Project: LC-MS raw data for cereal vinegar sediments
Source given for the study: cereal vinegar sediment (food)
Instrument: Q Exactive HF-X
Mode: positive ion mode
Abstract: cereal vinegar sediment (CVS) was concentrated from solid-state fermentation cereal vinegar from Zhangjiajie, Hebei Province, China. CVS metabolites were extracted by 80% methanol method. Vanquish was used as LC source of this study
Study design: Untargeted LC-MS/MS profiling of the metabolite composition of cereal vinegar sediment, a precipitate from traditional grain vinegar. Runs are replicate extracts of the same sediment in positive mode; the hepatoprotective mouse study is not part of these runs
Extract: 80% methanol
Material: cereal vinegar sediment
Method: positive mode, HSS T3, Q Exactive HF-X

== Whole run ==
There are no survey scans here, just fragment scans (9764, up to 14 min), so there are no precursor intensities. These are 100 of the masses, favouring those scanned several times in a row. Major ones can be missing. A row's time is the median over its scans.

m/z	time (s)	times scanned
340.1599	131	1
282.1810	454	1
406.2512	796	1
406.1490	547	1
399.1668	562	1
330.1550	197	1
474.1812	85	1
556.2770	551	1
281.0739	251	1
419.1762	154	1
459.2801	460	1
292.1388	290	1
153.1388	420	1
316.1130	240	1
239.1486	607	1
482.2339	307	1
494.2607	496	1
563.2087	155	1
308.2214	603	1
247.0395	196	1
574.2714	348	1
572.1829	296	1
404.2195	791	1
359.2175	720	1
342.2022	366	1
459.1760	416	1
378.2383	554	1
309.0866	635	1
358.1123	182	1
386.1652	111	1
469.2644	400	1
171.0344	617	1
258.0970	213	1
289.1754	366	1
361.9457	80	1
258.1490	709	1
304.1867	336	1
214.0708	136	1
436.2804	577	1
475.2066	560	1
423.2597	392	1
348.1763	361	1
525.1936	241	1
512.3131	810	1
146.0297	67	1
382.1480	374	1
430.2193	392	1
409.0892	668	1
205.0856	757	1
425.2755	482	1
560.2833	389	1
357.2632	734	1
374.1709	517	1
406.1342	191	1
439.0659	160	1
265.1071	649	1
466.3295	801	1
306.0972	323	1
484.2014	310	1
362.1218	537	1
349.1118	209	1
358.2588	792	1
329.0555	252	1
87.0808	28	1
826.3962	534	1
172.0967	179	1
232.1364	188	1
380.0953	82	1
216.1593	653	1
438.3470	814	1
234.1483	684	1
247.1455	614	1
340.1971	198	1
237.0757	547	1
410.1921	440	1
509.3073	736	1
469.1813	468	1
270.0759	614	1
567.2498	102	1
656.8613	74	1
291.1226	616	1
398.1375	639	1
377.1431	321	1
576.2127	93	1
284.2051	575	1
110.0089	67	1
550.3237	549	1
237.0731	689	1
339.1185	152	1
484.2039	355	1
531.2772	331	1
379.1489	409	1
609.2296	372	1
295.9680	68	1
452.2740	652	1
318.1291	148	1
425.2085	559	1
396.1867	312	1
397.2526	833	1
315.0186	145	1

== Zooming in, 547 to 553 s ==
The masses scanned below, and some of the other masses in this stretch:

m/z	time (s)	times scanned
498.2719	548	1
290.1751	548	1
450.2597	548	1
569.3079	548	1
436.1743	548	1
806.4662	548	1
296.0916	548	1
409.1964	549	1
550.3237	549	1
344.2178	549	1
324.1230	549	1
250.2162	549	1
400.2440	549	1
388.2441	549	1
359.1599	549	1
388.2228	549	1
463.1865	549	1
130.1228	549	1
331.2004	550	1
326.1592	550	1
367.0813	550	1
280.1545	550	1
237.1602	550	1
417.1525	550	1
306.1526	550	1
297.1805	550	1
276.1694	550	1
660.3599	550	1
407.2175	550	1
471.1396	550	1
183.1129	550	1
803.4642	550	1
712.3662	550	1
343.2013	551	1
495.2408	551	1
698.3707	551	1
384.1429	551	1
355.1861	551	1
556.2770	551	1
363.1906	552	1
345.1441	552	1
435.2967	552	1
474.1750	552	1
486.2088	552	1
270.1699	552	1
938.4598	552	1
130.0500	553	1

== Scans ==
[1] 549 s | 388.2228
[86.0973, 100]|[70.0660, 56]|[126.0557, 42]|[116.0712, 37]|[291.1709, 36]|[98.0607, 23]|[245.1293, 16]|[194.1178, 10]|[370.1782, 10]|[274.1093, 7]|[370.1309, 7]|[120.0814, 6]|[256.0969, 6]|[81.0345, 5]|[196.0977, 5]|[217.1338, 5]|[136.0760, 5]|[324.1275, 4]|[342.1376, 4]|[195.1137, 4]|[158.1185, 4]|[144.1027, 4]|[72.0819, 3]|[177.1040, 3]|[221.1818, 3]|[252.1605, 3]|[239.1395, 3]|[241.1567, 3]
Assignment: C21H30N3O4+; most likely C21H29N3O4 as [M+H]+. No structure assigned.
Peak formulas, by exact mass:
  70.0660 C4H8N+
  81.0345 C5H5O+
  86.0973 C5H12N+
  98.0607 C5H8NO+
  116.0712 C5H10NO2+
  120.0814 C8H10N+
  126.0557 C6H8NO2+
  136.0760 C8H10NO+
  194.1178 C11H16NO2+
  196.0977 C10H14NO3+
  217.1338 C13H17N2O+
  245.1293 C14H17N2O2+
  274.1093 C15H16NO4+
  291.1709 C16H23N2O3+ (loss of C5H7NO)

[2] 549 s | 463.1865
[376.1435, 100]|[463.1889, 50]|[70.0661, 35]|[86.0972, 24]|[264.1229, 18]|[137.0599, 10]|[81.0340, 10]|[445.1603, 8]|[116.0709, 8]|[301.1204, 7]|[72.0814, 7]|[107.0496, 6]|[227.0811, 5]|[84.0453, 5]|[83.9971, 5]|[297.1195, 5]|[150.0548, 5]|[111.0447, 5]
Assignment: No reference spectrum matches. Formula: undetermined. Small ions: 116.0709 C5H10NO2+, 107.0496 C7H7O+, 86.0972 C5H12N+, 84.0453 C4H6NO+, 81.0340 C5H5O+, 72.0814 C4H10N+. Possible markers: 86.0972 (leucine or isoleucine immonium).

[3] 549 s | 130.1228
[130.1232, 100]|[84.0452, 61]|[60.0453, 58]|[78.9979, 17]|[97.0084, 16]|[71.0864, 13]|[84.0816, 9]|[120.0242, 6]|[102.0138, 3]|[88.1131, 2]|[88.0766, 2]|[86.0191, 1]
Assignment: C7H16NO+; most likely C7H15NO as [M+H]+. No structure assigned.

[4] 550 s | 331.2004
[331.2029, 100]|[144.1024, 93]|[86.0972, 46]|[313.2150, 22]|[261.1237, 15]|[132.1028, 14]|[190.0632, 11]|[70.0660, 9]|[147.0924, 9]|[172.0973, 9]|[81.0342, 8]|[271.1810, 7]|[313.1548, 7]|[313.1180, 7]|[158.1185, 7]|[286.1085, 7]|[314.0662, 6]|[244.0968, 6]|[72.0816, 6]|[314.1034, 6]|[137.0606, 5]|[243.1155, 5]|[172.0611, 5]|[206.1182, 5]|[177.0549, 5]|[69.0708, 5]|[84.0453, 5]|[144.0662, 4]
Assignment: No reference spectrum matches. Ranked ion formulas (unconfirmed): C19H27N2O3+ 0.16. Small ions: 172.0973 C8H14NO3+, 158.1185 C8H16NO2+, 147.0924 C9H11N2+, 144.1024 C7H14NO2+, 137.0606 C8H9O2+, 132.1028 C6H14NO2+, 86.0972 C5H12N+, 81.0342 C5H5O+, 72.0816 C4H10N+, 70.0660 C4H8N+, 69.0708 C5H9+. Possible markers: 86.0972 (leucine or isoleucine immonium).

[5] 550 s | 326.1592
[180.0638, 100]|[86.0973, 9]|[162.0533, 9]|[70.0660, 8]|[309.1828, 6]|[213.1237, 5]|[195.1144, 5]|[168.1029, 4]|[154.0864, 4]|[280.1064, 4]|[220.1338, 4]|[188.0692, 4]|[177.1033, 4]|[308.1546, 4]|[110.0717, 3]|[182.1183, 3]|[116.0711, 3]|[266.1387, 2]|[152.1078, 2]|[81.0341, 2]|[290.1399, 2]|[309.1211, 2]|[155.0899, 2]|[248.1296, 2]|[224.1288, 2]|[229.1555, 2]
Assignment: Ion formula C16H24NO6+; adduct and structure open.
Peak formulas, by exact mass:
  70.0660 C4H8N+
  86.0973 C5H12N+
  154.0864 C8H12NO2+
  168.1029 C9H14NO2+
  220.1338 C13H18NO2+

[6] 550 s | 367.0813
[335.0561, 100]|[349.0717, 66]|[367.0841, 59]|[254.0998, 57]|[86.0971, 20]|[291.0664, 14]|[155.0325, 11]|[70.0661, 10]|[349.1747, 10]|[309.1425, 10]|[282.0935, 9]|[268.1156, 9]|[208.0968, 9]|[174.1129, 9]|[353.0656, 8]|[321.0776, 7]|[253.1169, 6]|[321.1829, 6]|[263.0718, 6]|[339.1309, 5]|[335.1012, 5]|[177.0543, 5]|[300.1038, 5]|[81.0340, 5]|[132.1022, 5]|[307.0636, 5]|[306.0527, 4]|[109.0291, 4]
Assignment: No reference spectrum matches. Formula: undetermined. Precursor loses H2O to 349.0717, CH4O to 335.0561. Small ions: 174.1129 C8H16NO3+, 86.0971 C5H12N+. Possible markers: 86.0971 (leucine or isoleucine immonium).

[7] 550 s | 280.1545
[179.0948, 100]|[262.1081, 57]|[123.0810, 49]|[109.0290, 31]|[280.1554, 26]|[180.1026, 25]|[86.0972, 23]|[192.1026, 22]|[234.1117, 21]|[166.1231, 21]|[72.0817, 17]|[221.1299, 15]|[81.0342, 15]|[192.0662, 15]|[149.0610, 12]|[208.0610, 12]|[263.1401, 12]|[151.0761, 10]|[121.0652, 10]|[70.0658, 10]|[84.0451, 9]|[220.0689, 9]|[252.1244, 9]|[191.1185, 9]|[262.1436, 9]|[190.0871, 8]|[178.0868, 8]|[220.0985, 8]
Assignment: Ion formula C15H22NO4+; adduct and structure open.
Peak formulas, by exact mass:
  70.0658 C4H8N+
  72.0817 C4H10N+
  81.0342 C5H5O+
  84.0451 C4H6NO+
  86.0972 C5H12N+
  109.0290 C6H5O2+
  121.0652 C8H9O+
  123.0810 C8H11O+
  149.0610 C9H9O2+
  151.0761 C9H11O2+
  166.1231 C10H16NO+
  178.0868 C10H12NO2+
  179.0948 C10H13NO2+•
  180.1026 C10H14NO2+
  190.0871 C11H12NO2+ (loss of C4H10O2)
  192.0662 C10H10NO3+ (loss of C5H12O)
  192.1026 C11H14NO2+ (loss of C4H8O2)
  208.0610 C10H10NO4+ (loss of C5H12)
  220.0985 C12H14NO3+ (loss of C3H8O)
  252.1244 C13H18NO4+ (loss of C2H4)
  280.1554 C15H22NO4+ precursor

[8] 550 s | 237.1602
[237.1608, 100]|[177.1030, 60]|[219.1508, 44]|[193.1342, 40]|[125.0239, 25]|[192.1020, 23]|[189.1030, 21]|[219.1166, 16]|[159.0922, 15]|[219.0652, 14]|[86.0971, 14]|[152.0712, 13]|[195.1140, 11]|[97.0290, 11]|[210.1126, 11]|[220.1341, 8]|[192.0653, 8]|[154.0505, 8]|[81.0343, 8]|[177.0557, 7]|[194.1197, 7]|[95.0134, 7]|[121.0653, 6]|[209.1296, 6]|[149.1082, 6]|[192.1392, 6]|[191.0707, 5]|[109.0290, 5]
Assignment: Ion formula C13H21N2O2+; adduct and structure open.
Peak formulas, by exact mass:
  81.0343 C5H5O+
  86.0971 C5H12N+
  95.0134 C5H3O2+
  97.0290 C5H5O2+
  109.0290 C6H5O2+
  121.0653 C8H9O+
  149.1082 C9H13N2+ (loss of C4H8O2)
  152.0712 C8H10NO2+ (loss of C5H11N)
  159.0922 C10H11N2+
  177.1030 C10H13N2O+ (loss of C3H8O)
  189.1030 C11H13N2O+
  192.1020 C11H14NO2+ (loss of C2H7N)
  192.1392 C12H18NO+ (loss of CH3NO)
  193.1342 C11H17N2O+ (loss of C2H4O)
  195.1140 C10H15N2O2+ (loss of C3H6)
  209.1296 C11H17N2O2+ (loss of C2H4)
  219.1508 C13H19N2O+ (loss of H2O)
  220.1341 C13H18NO2+ (loss of NH3)
  237.1608 C13H21N2O2+ precursor

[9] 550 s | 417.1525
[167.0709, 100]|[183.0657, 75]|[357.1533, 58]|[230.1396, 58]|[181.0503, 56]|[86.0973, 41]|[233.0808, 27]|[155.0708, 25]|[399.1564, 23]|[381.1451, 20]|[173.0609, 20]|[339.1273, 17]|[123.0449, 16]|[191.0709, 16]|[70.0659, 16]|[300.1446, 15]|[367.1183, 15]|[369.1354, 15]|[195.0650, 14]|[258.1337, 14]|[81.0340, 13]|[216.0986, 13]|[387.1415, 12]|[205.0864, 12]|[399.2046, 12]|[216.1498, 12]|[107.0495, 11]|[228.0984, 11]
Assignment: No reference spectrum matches. Formula: undetermined. Small ions: 155.0708 C8H11O3+, 123.0449 C7H7O2+, 107.0495 C7H7O+, 86.0973 C5H12N+, 81.0340 C5H5O+, 70.0659 C4H8N+. Possible markers: 86.0973 (leucine or isoleucine immonium), 70.0659 (proline immonium).

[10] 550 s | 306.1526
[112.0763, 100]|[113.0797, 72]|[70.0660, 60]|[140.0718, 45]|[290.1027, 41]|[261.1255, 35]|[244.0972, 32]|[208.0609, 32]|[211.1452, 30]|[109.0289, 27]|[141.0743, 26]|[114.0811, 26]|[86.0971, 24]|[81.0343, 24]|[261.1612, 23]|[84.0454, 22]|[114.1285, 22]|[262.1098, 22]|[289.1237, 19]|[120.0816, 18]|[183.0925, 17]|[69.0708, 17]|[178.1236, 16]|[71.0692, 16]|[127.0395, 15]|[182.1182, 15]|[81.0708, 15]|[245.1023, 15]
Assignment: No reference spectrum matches. Formula: undetermined. Small ions: 140.0718 C7H10NO2+, 120.0816 C8H10N+, 114.1285 C7H16N+, 112.0763 C6H10NO+, 109.0289 C6H5O2+, 86.0971 C5H12N+, 81.0708 C6H9+, 81.0343 C5H5O+, 70.0660 C4H8N+. Possible markers: 120.0816 (phenylalanine immonium), 86.0971 (leucine or isoleucine immonium), 70.0660 (proline immonium).

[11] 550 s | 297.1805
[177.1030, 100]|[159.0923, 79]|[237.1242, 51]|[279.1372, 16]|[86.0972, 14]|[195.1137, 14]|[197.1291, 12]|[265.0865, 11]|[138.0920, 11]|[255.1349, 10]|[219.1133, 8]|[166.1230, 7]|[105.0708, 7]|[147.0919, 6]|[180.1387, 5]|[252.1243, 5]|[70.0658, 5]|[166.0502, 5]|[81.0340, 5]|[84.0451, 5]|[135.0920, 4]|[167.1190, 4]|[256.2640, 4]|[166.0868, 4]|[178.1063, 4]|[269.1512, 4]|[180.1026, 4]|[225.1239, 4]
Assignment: Ion formula probably C15H25N2O4+. This scan alone may not settle the call.
Peak formulas, by exact mass:
  70.0658 C4H8N+
  81.0340 C5H5O+
  84.0451 C4H6NO+
  86.0972 C5H12N+
  105.0708 C8H9+
  135.0920 C8H11N2+
  138.0920 C8H12NO+
  147.0919 C9H11N2+
  159.0923 C10H11N2+
  166.0502 C8H8NO3+
  166.0868 C9H12NO2+
  166.1230 C10H16NO+
  167.1190 C9H15N2O+
  177.1030 C10H13N2O+
  180.1387 C11H18NO+
  195.1137 C10H15N2O2+
  197.1291 C10H17N2O2+
  219.1133 C12H15N2O2+
  237.1242 C12H17N2O3+ (loss of C3H8O)
  252.1243 C13H18NO4+ (loss of C2H7N)
  255.1349 C12H19N2O4+ (loss of C3H6)

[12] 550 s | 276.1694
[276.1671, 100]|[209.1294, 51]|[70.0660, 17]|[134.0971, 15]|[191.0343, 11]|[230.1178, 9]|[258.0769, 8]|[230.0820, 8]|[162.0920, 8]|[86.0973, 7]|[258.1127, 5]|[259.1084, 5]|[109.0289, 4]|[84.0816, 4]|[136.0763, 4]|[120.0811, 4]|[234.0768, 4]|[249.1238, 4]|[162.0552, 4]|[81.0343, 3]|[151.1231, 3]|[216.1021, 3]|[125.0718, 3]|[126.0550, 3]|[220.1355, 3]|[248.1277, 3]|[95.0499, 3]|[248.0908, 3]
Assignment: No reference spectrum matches. Formula: undetermined. Small ions: 151.1231 C9H15N2+, 136.0763 C8H10NO+, 134.0971 C9H12N+, 125.0718 C6H9N2O+, 120.0811 C8H10N+, 109.0289 C6H5O2+, 95.0499 C6H7O+, 86.0973 C5H12N+, 84.0816 C5H10N+, 81.0343 C5H5O+, 70.0660 C4H8N+. Possible markers: 70.0660 (proline immonium).

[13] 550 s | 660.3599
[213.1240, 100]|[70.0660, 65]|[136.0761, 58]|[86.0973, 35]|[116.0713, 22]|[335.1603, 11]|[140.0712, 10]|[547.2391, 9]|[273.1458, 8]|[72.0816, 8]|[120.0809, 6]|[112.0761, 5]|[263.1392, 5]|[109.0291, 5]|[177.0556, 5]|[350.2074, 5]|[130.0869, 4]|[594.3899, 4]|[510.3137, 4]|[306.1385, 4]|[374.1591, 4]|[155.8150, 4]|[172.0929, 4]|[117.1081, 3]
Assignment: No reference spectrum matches. Formula: undetermined. Small ions: 140.0712 C7H10NO2+, 136.0761 C8H10NO+, 120.0809 C8H10N+, 116.0713 C5H10NO2+, 112.0761 C6H10NO+, 109.0291 C6H5O2+, 86.0973 C5H12N+, 72.0816 C4H10N+, 70.0660 C4H8N+. Possible markers: 136.0761 (tyrosine immonium), 86.0973 (leucine or isoleucine immonium), 70.0660 (proline immonium).

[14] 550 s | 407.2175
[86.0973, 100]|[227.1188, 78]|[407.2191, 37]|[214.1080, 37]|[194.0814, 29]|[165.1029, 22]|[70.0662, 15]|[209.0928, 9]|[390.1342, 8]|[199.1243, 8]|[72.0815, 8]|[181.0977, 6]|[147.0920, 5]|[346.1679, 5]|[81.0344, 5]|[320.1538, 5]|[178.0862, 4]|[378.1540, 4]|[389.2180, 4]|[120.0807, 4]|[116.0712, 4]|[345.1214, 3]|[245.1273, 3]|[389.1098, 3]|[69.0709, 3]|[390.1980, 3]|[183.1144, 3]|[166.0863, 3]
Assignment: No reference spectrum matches. Ranked ion formulas (unconfirmed): C21H31N2O6+ 0.55. Assuming C21H31N2O6+: peaks explained: 227.1188 C14H15N2O+, 214.1080 C10H16NO4+, 209.0928 C10H13N2O3+, 199.1243 C13H15N2+, 194.0814 C10H12NO3+, 181.0977 C9H13N2O2+, 178.0862 C10H12NO2+, 165.1029 C9H13N2O+, 147.0920 C9H11N2+, 86.0973 C5H12N+, 81.0344 C5H5O+, 72.0815 C4H10N+, 70.0662 C4H8N+.

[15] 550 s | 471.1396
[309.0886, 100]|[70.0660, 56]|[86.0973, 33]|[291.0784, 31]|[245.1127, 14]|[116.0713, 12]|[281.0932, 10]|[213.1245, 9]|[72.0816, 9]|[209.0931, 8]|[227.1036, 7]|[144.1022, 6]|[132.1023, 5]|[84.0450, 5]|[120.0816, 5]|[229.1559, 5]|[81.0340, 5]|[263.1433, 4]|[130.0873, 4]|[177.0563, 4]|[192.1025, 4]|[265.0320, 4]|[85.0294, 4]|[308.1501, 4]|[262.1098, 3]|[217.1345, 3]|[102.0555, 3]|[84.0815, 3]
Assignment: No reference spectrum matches. Ranked ion formulas (unconfirmed): C23H23N2O9+ 0.63. Top candidate: [M+H]+ of C23H22N2O9. Assuming C23H23N2O9+: assigned product ions: 309.0886 C17H13N2O4+, 291.0784 C17H11N2O3+, 281.0932 C16H13N2O3+, 263.1433 C19H19O+, 227.1036 C10H15N2O4+, 209.0931 C10H13N2O3+, 192.1025 C11H14NO2+, 177.0563 C10H9O3+, 144.1022 C7H14NO2+, 132.1023 C6H14NO2+, 130.0873 C6H12NO2+, 120.0816 C8H10N+, 116.0713 C5H10NO2+, 86.0973 C5H12N+, 84.0450 C4H6NO+, 81.0340 C5H5O+, 72.0816 C4H10N+, 70.0660 C4H8N+. Precursor loses C6H10O5 to 309.0886, C6H12O6 to 291.0784.

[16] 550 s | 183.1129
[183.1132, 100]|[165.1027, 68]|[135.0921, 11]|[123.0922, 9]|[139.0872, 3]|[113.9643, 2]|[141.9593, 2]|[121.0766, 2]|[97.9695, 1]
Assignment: Ion formula C9H15N2O2+; adduct and structure open.
Peak formulas, by exact mass:
  123.0922 C7H11N2+ (loss of C2H4O2)
  135.0921 C8H11N2+ (loss of CH4O2)
  139.0872 C7H11N2O+ (loss of C2H4O)
  165.1027 C9H13N2O+ (loss of H2O)
  183.1132 C9H15N2O2+ precursor

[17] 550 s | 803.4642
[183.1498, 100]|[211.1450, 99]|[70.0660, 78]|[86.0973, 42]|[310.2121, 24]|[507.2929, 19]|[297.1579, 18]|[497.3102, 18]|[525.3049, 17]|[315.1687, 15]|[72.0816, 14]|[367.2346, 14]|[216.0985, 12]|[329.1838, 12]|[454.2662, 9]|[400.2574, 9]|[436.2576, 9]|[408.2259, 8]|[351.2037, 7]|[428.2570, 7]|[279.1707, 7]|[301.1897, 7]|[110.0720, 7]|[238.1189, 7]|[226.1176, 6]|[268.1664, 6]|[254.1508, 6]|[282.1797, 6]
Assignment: Ion formula probably C39H63N8O10+.
Peak formulas, by exact mass:
  70.0660 C4H8N+
  72.0816 C4H10N+
  86.0973 C5H12N+
  110.0720 C5H8N3+
  183.1498 C10H19N2O+
  211.1450 C11H19N2O2+
  216.0985 C8H14N3O4+
  238.1189 C11H16N3O3+
  254.1508 C12H20N3O3+
  268.1664 C13H22N3O3+
  279.1707 C15H23N2O3+
  301.1897 C14H21N8+
  454.2662 C20H40NO10+
  507.2929 C23H43N2O10+
  525.3049 C24H41N6O7+

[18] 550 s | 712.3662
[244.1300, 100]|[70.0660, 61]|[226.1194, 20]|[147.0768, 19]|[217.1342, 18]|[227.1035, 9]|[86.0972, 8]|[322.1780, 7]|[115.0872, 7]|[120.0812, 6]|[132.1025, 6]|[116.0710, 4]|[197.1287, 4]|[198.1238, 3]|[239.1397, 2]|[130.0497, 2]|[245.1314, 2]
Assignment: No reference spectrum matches. Formula: undetermined. Small ions: 147.0768 C5H11N2O3+, 132.1025 C6H14NO2+, 120.0812 C8H10N+, 115.0872 C5H11N2O+, 86.0972 C5H12N+, 70.0660 C4H8N+. Possible markers: 70.0660 (proline immonium).

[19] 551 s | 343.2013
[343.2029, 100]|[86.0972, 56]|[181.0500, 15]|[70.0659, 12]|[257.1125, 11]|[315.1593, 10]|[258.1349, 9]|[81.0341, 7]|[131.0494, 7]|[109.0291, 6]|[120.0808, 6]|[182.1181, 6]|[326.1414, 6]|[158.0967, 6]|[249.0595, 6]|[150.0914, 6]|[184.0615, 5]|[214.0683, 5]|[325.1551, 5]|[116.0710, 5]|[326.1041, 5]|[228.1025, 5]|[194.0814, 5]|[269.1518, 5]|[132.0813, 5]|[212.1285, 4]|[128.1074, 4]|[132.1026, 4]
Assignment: Ion formula probably C20H27N2O3+.
Peak formulas, by exact mass:
  70.0659 C4H8N+
  81.0341 C5H5O+
  86.0972 C5H12N+
  109.0291 C6H5O2+
  116.0710 C5H10NO2+
  120.0808 C8H10N+
  128.1074 C7H14NO+
  131.0494 C9H7O+
  132.0813 C9H10N+
  132.1026 C6H14NO2+
  150.0914 C9H12NO+
  158.0967 C11H12N+
  182.1181 C10H16NO2+
  194.0814 C10H12NO3+
  212.1285 C11H18NO3+
  228.1025 C14H14NO2+
  343.2029 C20H27N2O3+ precursor

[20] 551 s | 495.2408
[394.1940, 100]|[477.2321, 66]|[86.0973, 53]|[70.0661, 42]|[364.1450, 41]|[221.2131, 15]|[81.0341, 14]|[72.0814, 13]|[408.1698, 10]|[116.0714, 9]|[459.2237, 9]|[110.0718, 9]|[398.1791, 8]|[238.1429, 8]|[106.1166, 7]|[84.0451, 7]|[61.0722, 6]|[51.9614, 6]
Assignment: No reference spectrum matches. Formula: undetermined. Precursor loses H2O to 477.2321. Small ions: 116.0714 C5H10NO2+, 110.0718 C5H8N3+, 86.0973 C5H12N+, 84.0451 C4H6NO+, 81.0341 C5H5O+, 72.0814 C4H10N+. Possible markers: 86.0973 (leucine or isoleucine immonium).

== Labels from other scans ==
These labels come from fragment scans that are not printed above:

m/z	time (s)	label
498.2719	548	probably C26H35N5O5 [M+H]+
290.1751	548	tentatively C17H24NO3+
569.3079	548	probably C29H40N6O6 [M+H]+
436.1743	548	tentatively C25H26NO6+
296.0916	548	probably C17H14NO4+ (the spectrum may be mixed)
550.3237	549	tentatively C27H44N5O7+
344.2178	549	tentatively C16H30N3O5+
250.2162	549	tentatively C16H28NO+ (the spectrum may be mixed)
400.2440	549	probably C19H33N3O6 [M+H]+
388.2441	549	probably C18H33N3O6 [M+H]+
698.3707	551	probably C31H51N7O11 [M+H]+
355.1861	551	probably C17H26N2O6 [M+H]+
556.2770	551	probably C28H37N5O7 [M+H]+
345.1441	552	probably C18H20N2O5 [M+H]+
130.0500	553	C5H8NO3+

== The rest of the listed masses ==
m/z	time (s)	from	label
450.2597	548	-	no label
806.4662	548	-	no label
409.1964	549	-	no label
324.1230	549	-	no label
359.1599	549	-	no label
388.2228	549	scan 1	probably C21H29N3O4 [M+H]+
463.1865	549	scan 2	no label
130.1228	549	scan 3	probably C7H15NO [M+H]+
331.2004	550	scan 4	no label
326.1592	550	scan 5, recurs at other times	C16H24NO6+ (perhaps background, or a peak's tail)
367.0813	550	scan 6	no label
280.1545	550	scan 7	C15H22NO4+
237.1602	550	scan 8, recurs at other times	C13H21N2O2+ (perhaps background, or a peak's tail)
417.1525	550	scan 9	no label
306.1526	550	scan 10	no label
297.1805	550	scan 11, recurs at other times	tentatively C15H25N2O4+ (perhaps background, or a peak's tail)
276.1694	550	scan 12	no label
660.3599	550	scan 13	no label
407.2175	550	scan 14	no label
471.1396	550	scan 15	no label
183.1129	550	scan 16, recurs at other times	C9H15N2O2+ (perhaps background, or a peak's tail)
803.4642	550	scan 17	tentatively C39H63N8O10+
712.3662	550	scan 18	no label
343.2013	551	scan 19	tentatively C20H27N2O3+
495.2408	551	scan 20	no label
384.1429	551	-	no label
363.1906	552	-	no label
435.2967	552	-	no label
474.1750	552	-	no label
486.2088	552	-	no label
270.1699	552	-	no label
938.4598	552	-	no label